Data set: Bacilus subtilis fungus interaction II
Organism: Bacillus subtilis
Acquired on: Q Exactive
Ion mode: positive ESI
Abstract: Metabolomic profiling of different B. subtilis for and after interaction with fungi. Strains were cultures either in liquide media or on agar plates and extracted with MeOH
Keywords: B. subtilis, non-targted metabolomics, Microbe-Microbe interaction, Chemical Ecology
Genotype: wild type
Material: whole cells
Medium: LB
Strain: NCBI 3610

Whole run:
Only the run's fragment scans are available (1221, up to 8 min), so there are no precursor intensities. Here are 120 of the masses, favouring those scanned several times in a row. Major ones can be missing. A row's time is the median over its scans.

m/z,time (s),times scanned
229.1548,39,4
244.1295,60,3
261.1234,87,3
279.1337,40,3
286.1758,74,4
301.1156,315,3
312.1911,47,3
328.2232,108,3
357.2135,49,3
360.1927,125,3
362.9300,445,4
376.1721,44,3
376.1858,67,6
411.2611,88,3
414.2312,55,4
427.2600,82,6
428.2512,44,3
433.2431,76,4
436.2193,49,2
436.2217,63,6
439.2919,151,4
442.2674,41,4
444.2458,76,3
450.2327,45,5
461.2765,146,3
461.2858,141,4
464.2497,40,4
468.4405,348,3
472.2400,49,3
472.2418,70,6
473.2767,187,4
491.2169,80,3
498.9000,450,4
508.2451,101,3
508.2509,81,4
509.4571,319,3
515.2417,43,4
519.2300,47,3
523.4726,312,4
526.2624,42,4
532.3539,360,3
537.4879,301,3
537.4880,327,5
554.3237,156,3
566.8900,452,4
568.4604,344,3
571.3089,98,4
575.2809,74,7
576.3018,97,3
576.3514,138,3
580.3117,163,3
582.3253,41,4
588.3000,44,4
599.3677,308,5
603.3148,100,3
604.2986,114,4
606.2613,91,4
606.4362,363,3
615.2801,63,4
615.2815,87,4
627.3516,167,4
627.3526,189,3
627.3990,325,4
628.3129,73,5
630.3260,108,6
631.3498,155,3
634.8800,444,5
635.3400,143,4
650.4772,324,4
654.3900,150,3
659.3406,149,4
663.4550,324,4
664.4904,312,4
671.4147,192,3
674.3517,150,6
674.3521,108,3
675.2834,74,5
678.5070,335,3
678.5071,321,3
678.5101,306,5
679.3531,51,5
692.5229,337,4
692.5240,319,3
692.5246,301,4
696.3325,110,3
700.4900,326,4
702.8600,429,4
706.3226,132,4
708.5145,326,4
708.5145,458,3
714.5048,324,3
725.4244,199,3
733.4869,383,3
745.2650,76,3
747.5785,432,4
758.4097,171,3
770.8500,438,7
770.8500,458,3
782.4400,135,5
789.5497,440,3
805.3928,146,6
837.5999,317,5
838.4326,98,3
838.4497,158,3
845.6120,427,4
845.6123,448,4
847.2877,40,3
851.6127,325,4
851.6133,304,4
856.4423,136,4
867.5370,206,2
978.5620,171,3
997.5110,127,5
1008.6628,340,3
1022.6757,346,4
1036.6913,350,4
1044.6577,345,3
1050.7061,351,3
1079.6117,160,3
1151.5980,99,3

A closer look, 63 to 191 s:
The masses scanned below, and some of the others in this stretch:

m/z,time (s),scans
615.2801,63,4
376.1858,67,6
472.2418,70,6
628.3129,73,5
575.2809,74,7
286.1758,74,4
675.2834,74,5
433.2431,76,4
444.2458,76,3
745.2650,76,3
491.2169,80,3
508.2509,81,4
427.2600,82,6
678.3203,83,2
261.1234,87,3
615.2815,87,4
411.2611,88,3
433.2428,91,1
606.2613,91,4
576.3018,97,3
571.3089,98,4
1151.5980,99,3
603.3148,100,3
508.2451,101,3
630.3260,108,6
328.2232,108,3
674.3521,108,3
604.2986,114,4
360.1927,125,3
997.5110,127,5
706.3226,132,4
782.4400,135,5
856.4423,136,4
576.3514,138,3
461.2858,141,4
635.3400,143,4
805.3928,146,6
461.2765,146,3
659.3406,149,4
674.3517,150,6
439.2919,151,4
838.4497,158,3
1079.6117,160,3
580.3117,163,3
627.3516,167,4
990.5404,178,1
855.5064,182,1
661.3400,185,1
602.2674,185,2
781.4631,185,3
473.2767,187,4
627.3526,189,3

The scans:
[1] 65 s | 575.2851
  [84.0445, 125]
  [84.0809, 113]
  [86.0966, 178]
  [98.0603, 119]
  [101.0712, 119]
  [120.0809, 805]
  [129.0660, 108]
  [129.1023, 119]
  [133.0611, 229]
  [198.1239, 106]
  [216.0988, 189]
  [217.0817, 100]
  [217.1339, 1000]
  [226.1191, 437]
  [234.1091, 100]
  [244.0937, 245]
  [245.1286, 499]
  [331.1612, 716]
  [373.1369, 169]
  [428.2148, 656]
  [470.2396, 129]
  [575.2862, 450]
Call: [M+H]+ of C27H38N6O8; probably NC(=O)CCC(NC(=O)C1CCCN1C(=O)C1CCCN1C(=O)C(N)Cc1ccccc1)C(=O)NC(CO)C(=O)O or a near isomer. (p = 0.79) Likely class: Polypeptides.

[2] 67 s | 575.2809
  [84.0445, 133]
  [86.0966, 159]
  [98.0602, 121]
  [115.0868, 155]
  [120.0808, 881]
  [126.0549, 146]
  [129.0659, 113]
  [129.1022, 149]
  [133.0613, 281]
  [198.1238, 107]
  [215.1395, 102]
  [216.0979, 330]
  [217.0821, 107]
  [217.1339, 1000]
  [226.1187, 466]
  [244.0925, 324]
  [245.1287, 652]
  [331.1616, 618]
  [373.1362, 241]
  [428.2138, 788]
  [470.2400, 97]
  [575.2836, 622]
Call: [M+H]+ of C27H38N6O8; probably NC(=O)CCC(NC(=O)C1CCCN1C(=O)C1CCCN1C(=O)C(N)Cc1ccccc1)C(=O)NC(CO)C(=O)O or a near isomer. (p = 0.79) Likely class: Polypeptides.

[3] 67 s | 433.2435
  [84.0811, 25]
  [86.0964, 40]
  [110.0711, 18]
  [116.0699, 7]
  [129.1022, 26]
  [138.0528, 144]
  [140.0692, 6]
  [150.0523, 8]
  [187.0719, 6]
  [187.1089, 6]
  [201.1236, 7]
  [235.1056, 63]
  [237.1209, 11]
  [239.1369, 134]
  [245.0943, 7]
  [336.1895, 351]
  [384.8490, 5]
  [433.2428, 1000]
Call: [M+Na]+ of C20H34N4O5; a weak lead is CC(C)C(N)C(=O)NC(C(=O)N1CCCC1C(=O)N1CCCC1C(=O)O)C(C)C or something close to it. (p = 0.66) Likely class: Polypeptides.

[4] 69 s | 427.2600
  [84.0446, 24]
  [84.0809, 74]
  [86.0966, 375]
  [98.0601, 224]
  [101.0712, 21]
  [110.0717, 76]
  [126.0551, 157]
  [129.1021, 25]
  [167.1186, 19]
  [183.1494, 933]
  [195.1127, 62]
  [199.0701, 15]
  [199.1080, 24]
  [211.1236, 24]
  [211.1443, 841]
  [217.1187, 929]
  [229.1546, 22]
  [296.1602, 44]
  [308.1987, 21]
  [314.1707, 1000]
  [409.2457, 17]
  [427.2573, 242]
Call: Low-mass fragments fit 86.0966 C5H12N+, 84.0809 C5H10N+. Commonly read as 86.0966 (leucine or isoleucine immonium), though other structures fit.

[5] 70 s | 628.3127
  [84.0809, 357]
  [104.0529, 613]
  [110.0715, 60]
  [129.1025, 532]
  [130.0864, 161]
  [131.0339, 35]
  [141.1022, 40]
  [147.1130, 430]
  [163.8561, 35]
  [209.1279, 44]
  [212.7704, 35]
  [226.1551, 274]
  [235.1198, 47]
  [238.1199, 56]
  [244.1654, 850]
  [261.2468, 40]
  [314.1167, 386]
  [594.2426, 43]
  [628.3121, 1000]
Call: Ion C27H46N7O8S+, likely [M+H]+ of C27H45N7O8S; structure open. (p = 0.87).
Possible structures for C27H45N7O8S [M+H]+ (probability): CSCCC(NC(=O)C(C)NC(=O)C1CCC(=O)N1)C(=O)NC(C)C(=O)N1CCCC1C(=O)NC(CCCCN)C(=O)O (in silico), p=14%; none of these, p=86%

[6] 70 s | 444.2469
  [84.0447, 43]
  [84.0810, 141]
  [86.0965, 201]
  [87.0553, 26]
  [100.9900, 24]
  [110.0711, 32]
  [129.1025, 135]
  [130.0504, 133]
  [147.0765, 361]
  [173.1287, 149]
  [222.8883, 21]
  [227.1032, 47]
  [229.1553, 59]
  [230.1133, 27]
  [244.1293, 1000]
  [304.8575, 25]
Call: Ion C19H34N5O7+, likely [M+H]+ of C19H33N5O7; structure open. This scan alone may not settle the call. (p = 0.89).
Possible structures for C19H33N5O7 [M+H]+ (probability): CCC(C)C(NC(=O)C(N)CO)C(=O)N1CCCC1C(=O)NC(CCC(N)=O)C(=O)O (in silico), p=5%; CC(C)CC(NC(=O)C(N)CO)C(=O)N1CCCC1C(=O)NC(CCC(N)=O)C(=O)O (in silico), p=5%; none of these, p=90%

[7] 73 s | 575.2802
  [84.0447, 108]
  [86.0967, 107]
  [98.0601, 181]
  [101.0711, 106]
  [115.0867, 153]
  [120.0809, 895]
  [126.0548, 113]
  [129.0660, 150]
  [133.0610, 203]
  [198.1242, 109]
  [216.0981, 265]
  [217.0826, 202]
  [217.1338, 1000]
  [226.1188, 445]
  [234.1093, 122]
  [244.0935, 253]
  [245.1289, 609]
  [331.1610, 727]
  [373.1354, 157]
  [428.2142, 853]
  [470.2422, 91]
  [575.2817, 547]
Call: [M+H]+ of C27H38N6O8; probably NC(=O)CCC(NC(=O)C1CCCN1C(=O)C1CCCN1C(=O)C(N)Cc1ccccc1)C(=O)NC(CO)C(=O)O or a near isomer. (p = 0.79)

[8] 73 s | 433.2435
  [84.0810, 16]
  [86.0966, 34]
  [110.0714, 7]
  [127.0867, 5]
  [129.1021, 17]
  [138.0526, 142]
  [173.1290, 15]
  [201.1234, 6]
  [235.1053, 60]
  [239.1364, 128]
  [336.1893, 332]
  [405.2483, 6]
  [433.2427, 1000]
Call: [M+Na]+ of C20H34N4O5; a weak lead is CC(C)C(N)C(=O)NC(C(=O)N1CCCC1C(=O)N1CCCC1C(=O)O)C(C)C or something close to it. (p = 0.66) Likely class: Polypeptides.

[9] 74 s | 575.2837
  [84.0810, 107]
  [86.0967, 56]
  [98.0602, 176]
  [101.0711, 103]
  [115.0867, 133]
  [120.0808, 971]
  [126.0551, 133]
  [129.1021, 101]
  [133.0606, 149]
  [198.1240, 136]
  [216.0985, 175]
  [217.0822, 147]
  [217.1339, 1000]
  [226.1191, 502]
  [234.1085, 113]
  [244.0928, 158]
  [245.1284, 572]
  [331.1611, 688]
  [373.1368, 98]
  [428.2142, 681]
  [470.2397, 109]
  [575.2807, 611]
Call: [M+H]+ of C27H38N6O8; probably NC(=O)CCC(NC(=O)C1CCCN1C(=O)C1CCCN1C(=O)C(N)Cc1ccccc1)C(=O)NC(CO)C(=O)O or a near isomer. (p = 0.79) Likely class: Polypeptides.

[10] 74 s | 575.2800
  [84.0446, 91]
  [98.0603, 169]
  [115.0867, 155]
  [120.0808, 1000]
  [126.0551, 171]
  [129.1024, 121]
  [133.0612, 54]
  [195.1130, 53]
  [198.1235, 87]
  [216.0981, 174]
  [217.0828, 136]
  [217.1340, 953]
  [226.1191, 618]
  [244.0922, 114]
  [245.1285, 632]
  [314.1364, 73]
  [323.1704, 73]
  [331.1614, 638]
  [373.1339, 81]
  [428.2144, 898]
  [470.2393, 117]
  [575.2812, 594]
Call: [M+H]+ of C27H38N6O8; probably NC(=O)CCC(NC(=O)C1CCCN1C(=O)C1CCCN1C(=O)C(N)Cc1ccccc1)C(=O)NC(CO)C(=O)O or a near isomer. (p = 0.79)

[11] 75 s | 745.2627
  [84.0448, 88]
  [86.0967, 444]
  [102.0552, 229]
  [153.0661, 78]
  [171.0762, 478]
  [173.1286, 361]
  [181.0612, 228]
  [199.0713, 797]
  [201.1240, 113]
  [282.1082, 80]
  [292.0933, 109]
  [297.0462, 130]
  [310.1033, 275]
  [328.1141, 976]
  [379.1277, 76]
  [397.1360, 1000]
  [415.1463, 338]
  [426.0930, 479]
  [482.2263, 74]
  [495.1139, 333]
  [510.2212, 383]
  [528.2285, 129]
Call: Low-mass fragments fit 171.0762 C7H11N2O3+, 153.0661 C7H9N2O2+, 102.0552 C4H8NO2+, 86.0967 C5H12N+, 84.0448 C4H6NO+. Commonly read as 86.0967 (leucine or isoleucine immonium), though other structures fit.

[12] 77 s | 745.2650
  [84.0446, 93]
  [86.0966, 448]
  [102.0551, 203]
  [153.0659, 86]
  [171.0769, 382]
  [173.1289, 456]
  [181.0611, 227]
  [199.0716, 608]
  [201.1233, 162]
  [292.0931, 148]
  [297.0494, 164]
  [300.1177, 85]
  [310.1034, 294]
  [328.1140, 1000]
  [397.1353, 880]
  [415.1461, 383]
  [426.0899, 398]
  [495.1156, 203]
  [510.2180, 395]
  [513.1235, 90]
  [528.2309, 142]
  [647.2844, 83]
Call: Low-mass fragments fit 102.0551 C4H8NO2+, 86.0966 C5H12N+, 84.0446 C4H6NO+. Commonly read as 86.0966 (leucine or isoleucine immonium), though other structures fit.

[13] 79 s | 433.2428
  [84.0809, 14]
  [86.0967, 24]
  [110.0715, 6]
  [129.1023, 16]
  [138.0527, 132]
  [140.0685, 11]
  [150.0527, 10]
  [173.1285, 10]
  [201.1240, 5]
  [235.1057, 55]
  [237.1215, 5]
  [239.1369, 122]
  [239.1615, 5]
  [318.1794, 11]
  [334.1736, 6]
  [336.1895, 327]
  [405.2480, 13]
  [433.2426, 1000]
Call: [M+Na]+ of C20H34N4O5; a weak lead is CC(C)C(N)C(=O)NC(C(=O)N1CCCC1C(=O)N1CCCC1C(=O)O)C(C)C or something close to it. (p = 0.67) Likely class: Polypeptides.

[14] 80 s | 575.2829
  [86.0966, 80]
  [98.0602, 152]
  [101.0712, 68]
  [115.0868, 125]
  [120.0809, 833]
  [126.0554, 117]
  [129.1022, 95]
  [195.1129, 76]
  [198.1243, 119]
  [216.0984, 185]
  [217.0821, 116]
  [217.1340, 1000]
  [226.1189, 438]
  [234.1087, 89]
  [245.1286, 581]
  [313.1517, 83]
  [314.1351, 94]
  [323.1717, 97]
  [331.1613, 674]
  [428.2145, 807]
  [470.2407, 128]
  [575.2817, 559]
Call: [M+H]+ of C27H38N6O8; probably NC(=O)CCC(NC(=O)C1CCCN1C(=O)C1CCCN1C(=O)C(N)Cc1ccccc1)C(=O)NC(CO)C(=O)O or a near isomer. (p = 0.78) Likely class: Polypeptides.

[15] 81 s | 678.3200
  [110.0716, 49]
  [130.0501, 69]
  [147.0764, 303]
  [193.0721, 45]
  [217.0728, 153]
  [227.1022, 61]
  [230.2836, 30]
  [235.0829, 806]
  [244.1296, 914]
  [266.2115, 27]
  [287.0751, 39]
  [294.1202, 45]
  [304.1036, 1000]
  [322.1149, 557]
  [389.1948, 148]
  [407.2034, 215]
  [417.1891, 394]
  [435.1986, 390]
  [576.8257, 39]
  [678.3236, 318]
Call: Best ion formula, uncertain: C29H44N9O10+. (p = 0.85) Likely class: Polypeptides.

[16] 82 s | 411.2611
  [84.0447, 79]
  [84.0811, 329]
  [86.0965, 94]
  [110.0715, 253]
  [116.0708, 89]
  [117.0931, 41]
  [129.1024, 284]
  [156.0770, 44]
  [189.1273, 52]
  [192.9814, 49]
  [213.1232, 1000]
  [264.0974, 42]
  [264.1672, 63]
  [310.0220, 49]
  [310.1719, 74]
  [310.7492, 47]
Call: [M+H]+ of C20H34N4O5; a weak lead is CC(C)C(N)C(=O)NC(C(=O)N1CCCC1C(=O)N1CCCC1C(=O)O)C(C)C or something close to it. (p = 0.66)

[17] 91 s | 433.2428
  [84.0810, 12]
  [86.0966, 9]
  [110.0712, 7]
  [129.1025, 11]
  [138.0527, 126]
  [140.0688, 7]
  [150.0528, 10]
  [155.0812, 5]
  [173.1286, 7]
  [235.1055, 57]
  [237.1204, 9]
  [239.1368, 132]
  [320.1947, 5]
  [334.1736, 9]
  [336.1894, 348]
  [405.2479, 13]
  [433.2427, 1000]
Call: Appears at about the same time as scan 16, and together they fit one molecule, C20H34N4O5, as [M+H]+ there and [M+Na]+ here. [M+Na]+ of C20H34N4O5; a weak lead is CC(C)C(N)C(=O)NC(C(=O)N1CCCC1C(=O)N1CCCC1C(=O)O)C(C)C or something close to it. (p = 0.67) Likely class: Polypeptides.

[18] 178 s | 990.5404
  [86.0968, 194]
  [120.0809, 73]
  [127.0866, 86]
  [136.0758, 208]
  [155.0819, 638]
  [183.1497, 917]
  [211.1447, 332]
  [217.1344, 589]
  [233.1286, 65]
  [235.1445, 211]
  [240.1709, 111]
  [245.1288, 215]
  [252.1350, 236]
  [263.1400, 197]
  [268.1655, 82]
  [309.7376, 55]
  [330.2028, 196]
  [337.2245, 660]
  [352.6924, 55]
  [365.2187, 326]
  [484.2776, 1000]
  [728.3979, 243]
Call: Low-mass fragments fit 155.0819 C7H11N2O2+, 120.0809 C8H10N+, 86.0968 C5H12N+. Commonly read as 86.0968 (leucine or isoleucine immonium), though other structures fit.

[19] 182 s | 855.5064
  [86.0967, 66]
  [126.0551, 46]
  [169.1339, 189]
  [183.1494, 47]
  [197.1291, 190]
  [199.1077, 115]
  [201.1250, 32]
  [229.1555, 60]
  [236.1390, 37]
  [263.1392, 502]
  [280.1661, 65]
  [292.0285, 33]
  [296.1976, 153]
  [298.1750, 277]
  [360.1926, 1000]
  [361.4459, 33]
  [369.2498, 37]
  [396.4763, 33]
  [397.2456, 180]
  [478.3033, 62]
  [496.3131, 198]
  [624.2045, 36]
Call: Low-mass fragments fit 169.1339 C9H17N2O+, 86.0967 C5H12N+.

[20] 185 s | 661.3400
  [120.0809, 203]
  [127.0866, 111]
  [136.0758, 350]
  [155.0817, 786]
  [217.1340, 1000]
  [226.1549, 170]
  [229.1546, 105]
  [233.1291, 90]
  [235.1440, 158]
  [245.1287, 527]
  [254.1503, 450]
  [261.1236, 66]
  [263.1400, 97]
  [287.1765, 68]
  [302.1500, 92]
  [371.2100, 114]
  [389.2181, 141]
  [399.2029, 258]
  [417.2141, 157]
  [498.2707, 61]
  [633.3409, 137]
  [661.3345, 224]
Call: Best ion formula, uncertain: C32H49N6O7S+. This scan alone may not settle the call. (p = 0.52)

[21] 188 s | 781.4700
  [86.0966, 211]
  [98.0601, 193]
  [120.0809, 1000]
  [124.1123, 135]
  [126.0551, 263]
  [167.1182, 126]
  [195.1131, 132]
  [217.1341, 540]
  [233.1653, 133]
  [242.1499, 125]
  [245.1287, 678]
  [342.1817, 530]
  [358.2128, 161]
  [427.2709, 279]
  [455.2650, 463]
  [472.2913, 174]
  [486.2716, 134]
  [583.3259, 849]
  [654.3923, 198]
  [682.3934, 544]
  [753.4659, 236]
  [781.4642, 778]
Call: Low-mass fragments fit 124.1123 C8H14N+, 120.0809 C8H10N+, 86.0966 C5H12N+. Commonly read as 120.0809 (phenylalanine immonium), 86.0966 (leucine or isoleucine immonium), though other structures fit.

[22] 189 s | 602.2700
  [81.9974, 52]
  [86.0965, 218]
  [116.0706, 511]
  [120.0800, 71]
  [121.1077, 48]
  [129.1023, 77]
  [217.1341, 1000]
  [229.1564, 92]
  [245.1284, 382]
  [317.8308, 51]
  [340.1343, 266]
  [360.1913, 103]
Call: Low-mass fragments fit 120.0800 C8H10N+, 116.0706 C5H10NO2+, 86.0965 C5H12N+. Commonly read as 86.0965 (leucine or isoleucine immonium), though other structures fit.

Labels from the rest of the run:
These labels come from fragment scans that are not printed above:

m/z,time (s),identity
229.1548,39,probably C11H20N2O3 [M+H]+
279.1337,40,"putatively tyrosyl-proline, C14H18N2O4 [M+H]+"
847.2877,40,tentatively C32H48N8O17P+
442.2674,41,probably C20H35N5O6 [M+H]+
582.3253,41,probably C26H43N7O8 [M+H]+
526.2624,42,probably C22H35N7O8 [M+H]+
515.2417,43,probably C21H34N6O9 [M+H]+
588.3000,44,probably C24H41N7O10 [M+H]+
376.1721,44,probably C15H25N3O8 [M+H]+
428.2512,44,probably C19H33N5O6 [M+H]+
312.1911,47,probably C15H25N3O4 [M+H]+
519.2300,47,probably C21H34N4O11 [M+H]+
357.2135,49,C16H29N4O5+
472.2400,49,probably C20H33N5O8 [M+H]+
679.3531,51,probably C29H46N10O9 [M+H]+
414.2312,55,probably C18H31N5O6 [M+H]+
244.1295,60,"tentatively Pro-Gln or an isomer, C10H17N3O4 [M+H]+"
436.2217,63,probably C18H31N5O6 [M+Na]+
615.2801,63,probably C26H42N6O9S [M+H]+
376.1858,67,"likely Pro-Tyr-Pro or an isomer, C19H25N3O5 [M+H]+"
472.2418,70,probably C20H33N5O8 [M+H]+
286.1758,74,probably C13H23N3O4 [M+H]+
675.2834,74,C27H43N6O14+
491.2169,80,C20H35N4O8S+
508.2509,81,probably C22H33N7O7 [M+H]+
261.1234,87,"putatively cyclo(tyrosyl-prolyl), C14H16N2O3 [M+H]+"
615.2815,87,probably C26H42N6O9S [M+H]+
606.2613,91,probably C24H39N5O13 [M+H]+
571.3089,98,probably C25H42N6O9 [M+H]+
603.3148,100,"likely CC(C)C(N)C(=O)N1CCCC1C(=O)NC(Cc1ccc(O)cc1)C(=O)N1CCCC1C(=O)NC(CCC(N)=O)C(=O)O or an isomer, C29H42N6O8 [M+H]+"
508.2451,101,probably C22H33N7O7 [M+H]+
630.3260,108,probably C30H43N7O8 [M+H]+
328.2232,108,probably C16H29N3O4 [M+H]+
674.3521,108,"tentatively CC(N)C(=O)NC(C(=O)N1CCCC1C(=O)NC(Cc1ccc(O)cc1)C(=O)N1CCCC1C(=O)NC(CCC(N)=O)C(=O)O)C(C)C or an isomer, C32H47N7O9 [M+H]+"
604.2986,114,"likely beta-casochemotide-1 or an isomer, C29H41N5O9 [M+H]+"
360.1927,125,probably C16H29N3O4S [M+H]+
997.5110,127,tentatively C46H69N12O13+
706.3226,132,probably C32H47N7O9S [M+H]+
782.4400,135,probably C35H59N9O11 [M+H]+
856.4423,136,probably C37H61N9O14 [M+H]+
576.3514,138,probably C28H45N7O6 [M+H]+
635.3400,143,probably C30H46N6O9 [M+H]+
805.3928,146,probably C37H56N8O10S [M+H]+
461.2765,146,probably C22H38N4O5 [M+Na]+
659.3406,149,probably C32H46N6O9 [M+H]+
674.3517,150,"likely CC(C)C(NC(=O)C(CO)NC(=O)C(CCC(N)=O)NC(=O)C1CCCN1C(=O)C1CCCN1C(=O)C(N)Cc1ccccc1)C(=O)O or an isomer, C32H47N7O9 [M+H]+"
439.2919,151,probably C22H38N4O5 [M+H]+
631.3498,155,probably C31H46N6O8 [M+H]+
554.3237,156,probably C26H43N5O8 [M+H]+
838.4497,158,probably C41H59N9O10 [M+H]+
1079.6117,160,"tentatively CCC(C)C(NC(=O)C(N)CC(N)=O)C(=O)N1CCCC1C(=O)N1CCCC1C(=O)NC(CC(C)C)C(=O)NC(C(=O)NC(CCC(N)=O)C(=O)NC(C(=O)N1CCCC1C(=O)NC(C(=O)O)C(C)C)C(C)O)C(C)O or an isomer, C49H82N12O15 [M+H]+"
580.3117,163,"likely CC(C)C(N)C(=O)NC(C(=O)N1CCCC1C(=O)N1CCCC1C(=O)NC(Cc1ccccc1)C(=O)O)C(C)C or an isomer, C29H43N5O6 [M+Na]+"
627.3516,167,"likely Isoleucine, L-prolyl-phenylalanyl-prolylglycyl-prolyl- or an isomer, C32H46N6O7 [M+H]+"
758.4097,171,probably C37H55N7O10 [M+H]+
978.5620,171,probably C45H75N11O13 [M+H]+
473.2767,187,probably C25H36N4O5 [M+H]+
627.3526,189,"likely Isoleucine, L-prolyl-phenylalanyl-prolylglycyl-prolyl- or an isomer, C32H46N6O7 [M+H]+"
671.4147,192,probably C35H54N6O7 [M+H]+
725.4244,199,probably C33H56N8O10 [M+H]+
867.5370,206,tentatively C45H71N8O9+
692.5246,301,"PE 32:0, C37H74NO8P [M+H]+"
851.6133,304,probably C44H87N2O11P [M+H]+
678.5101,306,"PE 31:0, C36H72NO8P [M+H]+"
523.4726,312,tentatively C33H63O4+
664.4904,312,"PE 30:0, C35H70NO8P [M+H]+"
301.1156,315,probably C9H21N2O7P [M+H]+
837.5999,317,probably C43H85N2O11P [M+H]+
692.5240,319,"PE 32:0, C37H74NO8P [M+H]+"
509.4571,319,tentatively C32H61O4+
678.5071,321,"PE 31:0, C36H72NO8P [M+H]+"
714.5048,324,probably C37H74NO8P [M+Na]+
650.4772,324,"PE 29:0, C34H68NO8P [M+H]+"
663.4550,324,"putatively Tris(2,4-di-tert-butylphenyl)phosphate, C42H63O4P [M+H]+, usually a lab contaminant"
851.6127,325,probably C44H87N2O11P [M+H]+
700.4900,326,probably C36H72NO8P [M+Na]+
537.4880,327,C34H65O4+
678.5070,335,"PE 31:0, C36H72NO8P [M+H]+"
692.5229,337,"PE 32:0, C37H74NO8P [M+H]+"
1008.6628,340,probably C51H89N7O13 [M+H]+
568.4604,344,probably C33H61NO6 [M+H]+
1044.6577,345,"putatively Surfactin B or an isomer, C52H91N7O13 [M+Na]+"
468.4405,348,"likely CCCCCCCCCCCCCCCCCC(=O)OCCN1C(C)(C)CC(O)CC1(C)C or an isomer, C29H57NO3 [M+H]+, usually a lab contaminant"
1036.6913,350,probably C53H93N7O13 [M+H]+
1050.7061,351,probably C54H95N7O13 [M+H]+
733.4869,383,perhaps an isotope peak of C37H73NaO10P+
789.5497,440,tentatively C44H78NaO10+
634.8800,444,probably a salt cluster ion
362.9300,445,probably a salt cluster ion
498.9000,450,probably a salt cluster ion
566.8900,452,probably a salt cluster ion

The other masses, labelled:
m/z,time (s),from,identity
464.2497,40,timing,probably [M+Na]+ of the molecule that gives 442.2674 (C20H35N5O6)
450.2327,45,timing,probably [M+Na]+ of the molecule that gives 428.2512 (C19H33N5O6)
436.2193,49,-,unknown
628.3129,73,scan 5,probably C27H45N7O8S [M+H]+
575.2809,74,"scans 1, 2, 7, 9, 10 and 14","likely NC(=O)CCC(NC(=O)C1CCCN1C(=O)C1CCCN1C(=O)C(N)Cc1ccccc1)C(=O)NC(CO)C(=O)O or an isomer, C27H38N6O8 [M+H]+"
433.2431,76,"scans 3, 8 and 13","tentatively CC(C)C(N)C(=O)NC(C(=O)N1CCCC1C(=O)N1CCCC1C(=O)O)C(C)C or an isomer, C20H34N4O5 [M+Na]+"
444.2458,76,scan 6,probably C19H33N5O7 [M+H]+
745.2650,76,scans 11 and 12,unknown
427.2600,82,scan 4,unknown
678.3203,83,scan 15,tentatively C29H44N9O10+
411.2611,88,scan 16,"tentatively CC(C)C(N)C(=O)NC(C(=O)N1CCCC1C(=O)N1CCCC1C(=O)O)C(C)C or an isomer, C20H34N4O5 [M+H]+"
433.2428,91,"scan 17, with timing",probably [M+Na]+ of the molecule that gives 411.2611 (C20H34N4O5)
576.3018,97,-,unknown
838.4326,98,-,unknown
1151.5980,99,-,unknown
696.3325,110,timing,probably [M+Na]+ of the molecule that gives 674.3521 (C32H47N7O9)
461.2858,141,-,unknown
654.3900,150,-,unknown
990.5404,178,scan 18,unknown
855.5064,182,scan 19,unknown
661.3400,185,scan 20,tentatively C32H49N6O7S+
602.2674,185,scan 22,unknown
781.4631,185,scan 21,unknown
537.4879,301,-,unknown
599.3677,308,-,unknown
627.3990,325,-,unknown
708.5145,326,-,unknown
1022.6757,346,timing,probably [M+H]+ of the molecule that gives 1044.6577 (putatively Surfactin B or an isomer)
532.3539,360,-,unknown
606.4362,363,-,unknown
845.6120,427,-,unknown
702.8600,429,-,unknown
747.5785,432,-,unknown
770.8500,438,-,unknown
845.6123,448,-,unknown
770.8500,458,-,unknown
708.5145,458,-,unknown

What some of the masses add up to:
- At 41 s, 2 masses probably come from one molecule, C20H35N5O6: 442.2674 [M+H]+ and 464.2497 [M+Na]+.
- At 44 s, 2 masses probably come from one molecule, C19H33N5O6: 428.2512 [M+H]+ and 450.2327 [M+Na]+.
- At 88 s, 2 masses probably come from one molecule, tentatively CC(C)C(N)C(=O)NC(C(=O)N1CCCC1C(=O)N1CCCC1C(=O)O)C(C)C or an isomer (C20H34N4O5): 411.2611 [M+H]+ and 433.2428 [M+Na]+.
- At 108 s, 2 masses probably come from one molecule, tentatively CC(N)C(=O)NC(C(=O)N1CCCC1C(=O)NC(Cc1ccc(O)cc1)C(=O)N1CCCC1C(=O)NC(CCC(N)=O)C(=O)O)C(C)C or an isomer (C32H47N7O9): 674.3521 [M+H]+ and 696.3325 [M+Na]+.
- At 345 s, 2 masses probably come from one molecule, putatively Surfactin B or an isomer (C52H91N7O13): 1044.6577 [M+Na]+ and 1022.6757 [M+H]+.